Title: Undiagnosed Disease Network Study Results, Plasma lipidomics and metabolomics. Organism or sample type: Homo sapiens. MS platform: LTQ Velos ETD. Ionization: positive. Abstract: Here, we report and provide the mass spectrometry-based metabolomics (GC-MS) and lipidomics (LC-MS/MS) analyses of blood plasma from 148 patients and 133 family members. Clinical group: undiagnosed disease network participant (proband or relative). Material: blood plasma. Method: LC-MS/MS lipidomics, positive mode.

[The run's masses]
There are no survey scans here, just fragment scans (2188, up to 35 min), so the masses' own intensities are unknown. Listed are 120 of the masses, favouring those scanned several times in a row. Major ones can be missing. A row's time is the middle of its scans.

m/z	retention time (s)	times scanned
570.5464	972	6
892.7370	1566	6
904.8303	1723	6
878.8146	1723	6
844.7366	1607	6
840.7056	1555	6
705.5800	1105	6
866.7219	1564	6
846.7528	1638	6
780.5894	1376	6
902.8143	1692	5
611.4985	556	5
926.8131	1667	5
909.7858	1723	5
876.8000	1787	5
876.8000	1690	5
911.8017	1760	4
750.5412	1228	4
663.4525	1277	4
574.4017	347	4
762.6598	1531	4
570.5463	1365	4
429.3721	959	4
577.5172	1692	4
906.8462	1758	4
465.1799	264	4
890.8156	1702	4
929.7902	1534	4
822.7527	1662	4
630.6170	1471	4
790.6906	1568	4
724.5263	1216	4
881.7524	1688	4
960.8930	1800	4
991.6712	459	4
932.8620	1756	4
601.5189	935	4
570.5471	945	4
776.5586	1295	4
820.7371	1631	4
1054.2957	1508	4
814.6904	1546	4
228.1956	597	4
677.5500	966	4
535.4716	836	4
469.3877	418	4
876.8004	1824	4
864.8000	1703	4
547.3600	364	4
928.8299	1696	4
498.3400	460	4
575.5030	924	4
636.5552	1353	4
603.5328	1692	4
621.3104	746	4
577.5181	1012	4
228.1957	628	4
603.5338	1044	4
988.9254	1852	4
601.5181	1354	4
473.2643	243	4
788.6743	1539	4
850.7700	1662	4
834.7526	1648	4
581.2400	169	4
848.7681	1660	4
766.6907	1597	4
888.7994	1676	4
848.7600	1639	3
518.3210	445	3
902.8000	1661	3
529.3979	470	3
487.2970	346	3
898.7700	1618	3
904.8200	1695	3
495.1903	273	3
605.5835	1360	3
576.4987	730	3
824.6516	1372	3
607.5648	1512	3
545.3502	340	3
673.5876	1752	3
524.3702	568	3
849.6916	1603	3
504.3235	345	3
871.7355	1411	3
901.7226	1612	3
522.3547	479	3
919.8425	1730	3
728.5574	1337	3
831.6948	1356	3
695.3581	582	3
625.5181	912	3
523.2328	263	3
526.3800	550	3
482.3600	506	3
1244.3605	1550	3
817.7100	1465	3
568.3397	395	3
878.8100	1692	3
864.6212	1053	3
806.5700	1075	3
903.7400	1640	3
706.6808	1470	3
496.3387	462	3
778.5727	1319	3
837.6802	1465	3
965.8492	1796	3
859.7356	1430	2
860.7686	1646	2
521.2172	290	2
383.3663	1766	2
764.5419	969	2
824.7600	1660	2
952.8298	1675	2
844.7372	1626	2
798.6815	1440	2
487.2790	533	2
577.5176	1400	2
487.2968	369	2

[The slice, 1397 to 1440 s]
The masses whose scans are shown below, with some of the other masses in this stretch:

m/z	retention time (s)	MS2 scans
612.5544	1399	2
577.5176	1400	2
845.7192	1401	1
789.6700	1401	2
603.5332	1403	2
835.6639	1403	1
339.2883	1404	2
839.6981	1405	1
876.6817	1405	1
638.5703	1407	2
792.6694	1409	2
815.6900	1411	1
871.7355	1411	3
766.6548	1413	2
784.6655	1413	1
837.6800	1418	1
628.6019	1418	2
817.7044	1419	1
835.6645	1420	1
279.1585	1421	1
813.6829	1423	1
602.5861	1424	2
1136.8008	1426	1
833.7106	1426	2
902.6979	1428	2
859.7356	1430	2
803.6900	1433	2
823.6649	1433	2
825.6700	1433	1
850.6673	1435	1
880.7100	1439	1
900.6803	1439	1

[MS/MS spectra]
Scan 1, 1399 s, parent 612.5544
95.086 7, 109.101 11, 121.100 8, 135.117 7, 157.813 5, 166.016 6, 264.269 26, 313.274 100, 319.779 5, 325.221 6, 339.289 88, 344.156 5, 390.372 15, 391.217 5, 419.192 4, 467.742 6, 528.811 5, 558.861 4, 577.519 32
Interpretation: The ion is C37H74NO5+. (p = 1.00).
Peak assignments:
  577.519 = C37H69O4+ (loss of H2O + NH3)
  339.289 = C21H39O3+
  313.274 = C19H37O3+
  264.269 = C18H34N+
  135.117 = C10H15+
  121.100 = C9H13+
  109.101 = C8H13+
  95.086 = C7H11+

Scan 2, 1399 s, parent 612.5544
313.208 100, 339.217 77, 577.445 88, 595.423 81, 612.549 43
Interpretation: The ion is C37H74NO5+. A better scan would help confirm this. Much of the strong signal is not assigned to this ion.

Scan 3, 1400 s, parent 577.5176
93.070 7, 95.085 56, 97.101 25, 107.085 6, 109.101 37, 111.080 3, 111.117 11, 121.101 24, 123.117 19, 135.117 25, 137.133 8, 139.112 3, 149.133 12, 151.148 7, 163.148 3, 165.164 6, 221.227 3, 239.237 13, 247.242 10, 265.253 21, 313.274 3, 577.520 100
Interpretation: The ion is C37H69O4+. (p = 1.00).
Peak assignments:
  577.520 = precursor
  313.274 = C19H37O3+
  265.253 = C18H33O+
  247.242 = C18H31+
  239.237 = C16H31O+
  221.227 = C16H29+
  165.164 = C12H21+
  163.148 = C12H19+
  151.148 = C11H19+
  149.133 = C11H17+
  139.112 = C9H15O+
  137.133 = C10H17+
  135.117 = C10H15+
  123.117 = C9H15+
  121.101 = C9H13+
  111.117 = C8H15+
  111.080 = C7H11O+
  109.101 = C8H13+
  107.085 = C8H11+
  97.101 = C7H13+
  95.085 = C7H11+
  93.070 = C7H9+

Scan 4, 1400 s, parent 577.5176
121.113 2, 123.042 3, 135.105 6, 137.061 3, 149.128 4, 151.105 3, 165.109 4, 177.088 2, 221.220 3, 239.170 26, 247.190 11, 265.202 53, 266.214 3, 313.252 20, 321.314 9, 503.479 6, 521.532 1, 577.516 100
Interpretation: The ion is C37H69O4+. A better scan would help confirm this.

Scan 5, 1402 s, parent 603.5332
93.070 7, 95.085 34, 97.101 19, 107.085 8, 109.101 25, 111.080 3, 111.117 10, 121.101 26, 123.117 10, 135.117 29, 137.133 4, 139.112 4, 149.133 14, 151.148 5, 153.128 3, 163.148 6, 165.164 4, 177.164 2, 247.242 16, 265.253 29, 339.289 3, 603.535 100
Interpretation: Ion C39H71O4+, likely [M+H-H2O]+ of C39H72O5; structure open. (p = 0.96).
Peak assignments:
  603.535 = precursor
  339.289 = C21H39O3+
  265.253 = C18H33O+
  247.242 = C18H31+
  177.164 = C13H21+
  165.164 = C12H21+
  163.148 = C12H19+
  153.128 = C10H17O+
  151.148 = C11H19+
  149.133 = C11H17+
  139.112 = C9H15O+
  137.133 = C10H17+
  135.117 = C10H15+
  123.117 = C9H15+
  121.101 = C9H13+
  111.117 = C8H15+
  111.080 = C7H11O+
  109.101 = C8H13+
  107.085 = C8H11+
  97.101 = C7H13+
  95.085 = C7H11+
  93.070 = C7H9+

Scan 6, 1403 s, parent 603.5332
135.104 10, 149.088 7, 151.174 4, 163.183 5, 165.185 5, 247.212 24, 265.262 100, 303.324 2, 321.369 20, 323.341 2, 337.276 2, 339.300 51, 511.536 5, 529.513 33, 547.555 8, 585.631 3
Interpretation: The ion is C39H71O4+. A better scan would help confirm this. Much of the strong signal is not assigned to this ion.

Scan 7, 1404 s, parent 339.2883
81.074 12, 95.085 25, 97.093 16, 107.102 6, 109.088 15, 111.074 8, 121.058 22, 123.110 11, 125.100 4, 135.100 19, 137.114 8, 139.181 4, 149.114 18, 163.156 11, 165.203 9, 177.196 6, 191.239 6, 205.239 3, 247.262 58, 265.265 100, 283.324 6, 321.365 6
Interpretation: The ion is C21H39O3+. A better scan would help confirm this. Much of the strong signal is not assigned to this ion.

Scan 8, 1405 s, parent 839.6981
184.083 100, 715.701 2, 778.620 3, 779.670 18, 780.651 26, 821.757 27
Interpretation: Tentative composition C49H96N2O6P+. A better scan would help confirm this.

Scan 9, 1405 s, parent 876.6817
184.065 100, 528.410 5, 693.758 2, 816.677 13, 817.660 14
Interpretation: Tentative composition C52H95NO7P+. A better scan would help confirm this. (p = 0.68).
Peak assignments:
  816.677 = C51H93O5P+•

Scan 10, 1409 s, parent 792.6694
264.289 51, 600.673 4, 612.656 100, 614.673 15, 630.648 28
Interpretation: Probably HexCer 42:2;O2, C48H91NO8, as [M+H-H2O]+. A better scan would help confirm this. (p = 0.76)

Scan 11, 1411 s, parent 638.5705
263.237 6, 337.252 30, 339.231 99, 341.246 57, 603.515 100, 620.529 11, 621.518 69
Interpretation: The ion is C39H76NO5+. A better scan would help confirm this.

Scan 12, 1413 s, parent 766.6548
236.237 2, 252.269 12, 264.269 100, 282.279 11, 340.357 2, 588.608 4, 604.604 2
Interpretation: Ion C46H88NO7+, likely [M+H-H2O]+ of C46H89NO8; structure open. (p = 0.99). Likely class: Sphingolipids.
Peak assignments:
  588.608 = C40H78NO+ (loss of C6H10O6)
  282.279 = C18H36NO+
  264.269 = C18H34N+
  252.269 = C17H34N+

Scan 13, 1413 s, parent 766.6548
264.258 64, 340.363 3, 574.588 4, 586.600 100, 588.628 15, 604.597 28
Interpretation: The ion is C46H88NO7+. A better scan would help confirm this.

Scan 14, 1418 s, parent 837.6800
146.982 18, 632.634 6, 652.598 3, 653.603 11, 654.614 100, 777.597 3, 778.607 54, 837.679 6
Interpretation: Probably SM 42:1;O2, C47H95N2O6P, as [M+Na]+. (p = 0.87).
Peak assignments:
  837.679 = precursor
  778.607 = C44H86NNaO6P+ (loss of C3H9N)
  654.614 = C42H81NNaO2+ (loss of C5H14NO4P)
  146.982 = C2H5NaO4P+

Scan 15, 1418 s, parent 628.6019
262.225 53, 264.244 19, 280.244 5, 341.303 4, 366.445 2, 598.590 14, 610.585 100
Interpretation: Reads as inorganic or metal-containing ion. A better scan would help confirm this. (p = 0.78)

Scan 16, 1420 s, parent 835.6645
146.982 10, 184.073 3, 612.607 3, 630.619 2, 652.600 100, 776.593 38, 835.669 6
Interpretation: [M+Na]+ of SM 42:2;O2, C47H93N2O6P. (p = 0.94).
Peak assignments:
  835.669 = precursor
  776.593 = C44H84NNaO6P+ (loss of C3H9N)
  146.982 = C2H5NaO4P+

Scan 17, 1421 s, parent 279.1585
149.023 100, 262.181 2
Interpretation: Ion C16H23O4+, likely [M+H]+ of C16H22O4; structure open. (p = 0.77).
Structure candidates for C16H22O4 [M+H]+, most likely first:
  Dibutyl phthalate, CCCCOC(=O)c1ccccc1C(=O)OCCCC 27%
  Diisobutyl phthalate, CC(C)COC(=O)c1ccccc1C(=O)OCC(C)C 6%
  Octyl hydrogen phthalate, CCCCCCCCOC(=O)c1ccccc1C(=O)O 5%
  none of these 62%
Peak assignments:
  149.023 = C8H5O3+ (loss of C8H18O)

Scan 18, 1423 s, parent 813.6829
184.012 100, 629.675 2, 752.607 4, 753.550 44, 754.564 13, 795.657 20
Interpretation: Elutes with scan 16, and the two masses fit one molecule, C47H93N2O6P, as [M+Na]+ there and [M+H]+ here. That would make the ion C47H94N2O6P+.

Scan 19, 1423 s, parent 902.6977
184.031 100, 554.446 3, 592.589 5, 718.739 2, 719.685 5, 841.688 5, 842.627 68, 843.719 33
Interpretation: Tentative composition C54H97NO7P+. A better scan would help confirm this.

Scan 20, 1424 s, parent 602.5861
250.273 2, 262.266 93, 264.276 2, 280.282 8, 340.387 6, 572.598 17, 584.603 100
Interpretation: The ion is C40H76NO2+. A better scan would help confirm this. Much of the strong signal is not assigned to this ion.

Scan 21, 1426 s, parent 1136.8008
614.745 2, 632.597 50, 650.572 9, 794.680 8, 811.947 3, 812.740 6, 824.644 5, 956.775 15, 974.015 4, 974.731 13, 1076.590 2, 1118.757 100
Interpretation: Tentative composition C60H114NO18+. A better scan would help confirm this. Much of the strong signal is not assigned to this ion.

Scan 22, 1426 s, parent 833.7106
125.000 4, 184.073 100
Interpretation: Tentatively the lipid PC O-39:1 (C47H94NO7P, [M+NH4]+). A better scan would help confirm this. (p = 0.67).
Peak assignments:
  184.073 = C5H15NO4P+

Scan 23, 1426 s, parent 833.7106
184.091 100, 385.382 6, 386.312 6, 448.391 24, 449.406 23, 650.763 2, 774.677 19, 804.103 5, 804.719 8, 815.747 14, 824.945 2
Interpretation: Tentative composition C47H98N2O7P+. A better scan would help confirm this.

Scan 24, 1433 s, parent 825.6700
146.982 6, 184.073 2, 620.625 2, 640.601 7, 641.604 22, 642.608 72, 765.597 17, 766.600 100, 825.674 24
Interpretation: Tentative composition C46H93N2NaO6P+. What was isolated is the M+2 isotope of that ion.

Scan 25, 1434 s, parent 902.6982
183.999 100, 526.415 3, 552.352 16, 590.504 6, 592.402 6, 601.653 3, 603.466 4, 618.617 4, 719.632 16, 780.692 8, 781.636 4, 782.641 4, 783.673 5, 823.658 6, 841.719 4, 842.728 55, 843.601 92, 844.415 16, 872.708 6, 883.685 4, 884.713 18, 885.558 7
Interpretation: Tentative composition C54H97NO7P+. A better scan would help confirm this.

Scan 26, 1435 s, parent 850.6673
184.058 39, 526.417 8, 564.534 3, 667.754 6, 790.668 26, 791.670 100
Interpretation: Tentative composition C50H93NO7P+. A better scan would help confirm this. (p = 0.72).
Peak assignments:
  791.670 = C49H92O5P+ (loss of CHNO2)

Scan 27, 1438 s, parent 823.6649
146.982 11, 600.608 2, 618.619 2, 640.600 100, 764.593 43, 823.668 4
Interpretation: Ion C46H93N2NaO6P+, likely [M+Na]+ of C46H93N2O6P; structure open. (p = 0.92).
Peak assignments:
  823.668 = precursor
  764.593 = C43H84NNaO6P+ (loss of C3H9N)
  146.982 = C2H5NaO4P+

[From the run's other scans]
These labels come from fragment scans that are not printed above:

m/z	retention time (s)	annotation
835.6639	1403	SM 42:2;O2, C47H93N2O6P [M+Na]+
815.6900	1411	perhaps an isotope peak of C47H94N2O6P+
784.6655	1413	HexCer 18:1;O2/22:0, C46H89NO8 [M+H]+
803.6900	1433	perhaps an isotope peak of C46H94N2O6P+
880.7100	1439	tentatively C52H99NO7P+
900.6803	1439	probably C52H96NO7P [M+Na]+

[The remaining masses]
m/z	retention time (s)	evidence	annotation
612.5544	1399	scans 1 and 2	C37H74NO5+
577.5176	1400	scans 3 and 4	C37H69O4+
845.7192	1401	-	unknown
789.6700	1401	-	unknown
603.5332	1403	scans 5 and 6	probably C39H72O5 [M+H-H2O]+
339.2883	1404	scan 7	probably C21H39O3+ (the spectrum may be mixed)
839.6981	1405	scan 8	tentatively C49H96N2O6P+
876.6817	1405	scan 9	tentatively C52H95NO7P+
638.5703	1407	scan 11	probably C39H76NO5+
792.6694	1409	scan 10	likely HexCer 42:2;O2, C48H91NO8 [M+H-H2O]+
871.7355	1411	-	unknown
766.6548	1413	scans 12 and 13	probably C46H89NO8 [M+H-H2O]+
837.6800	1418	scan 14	likely SM 42:1;O2, C47H95N2O6P [M+Na]+
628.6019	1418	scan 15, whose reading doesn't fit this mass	unknown
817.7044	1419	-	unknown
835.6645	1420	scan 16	SM 42:2;O2, C47H93N2O6P [M+Na]+
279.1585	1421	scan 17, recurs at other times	probably C16H22O4 [M+H]+ (perhaps background, or a peak's tail)
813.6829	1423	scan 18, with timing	probably [M+H]+ of the molecule that gives 835.6645 (SM 42:2;O2)
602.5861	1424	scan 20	probably C40H76NO2+ (the spectrum may be mixed)
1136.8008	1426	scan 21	tentatively C60H114NO18+ (the spectrum may be mixed)
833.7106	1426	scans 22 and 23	tentatively PC O-39:1, C47H94NO7P [M+NH4]+
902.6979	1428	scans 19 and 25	tentatively C54H97NO7P+
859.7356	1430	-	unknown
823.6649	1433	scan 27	probably C46H93N2O6P [M+Na]+
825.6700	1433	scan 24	perhaps an isotope peak of C46H93N2NaO6P+
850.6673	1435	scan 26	tentatively C50H93NO7P+

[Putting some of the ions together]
- At 1420 s, 2 masses probably come from one molecule, SM 42:2;O2 (C47H93N2O6P): 835.6645 [M+Na]+ and 813.6829 [M+H]+.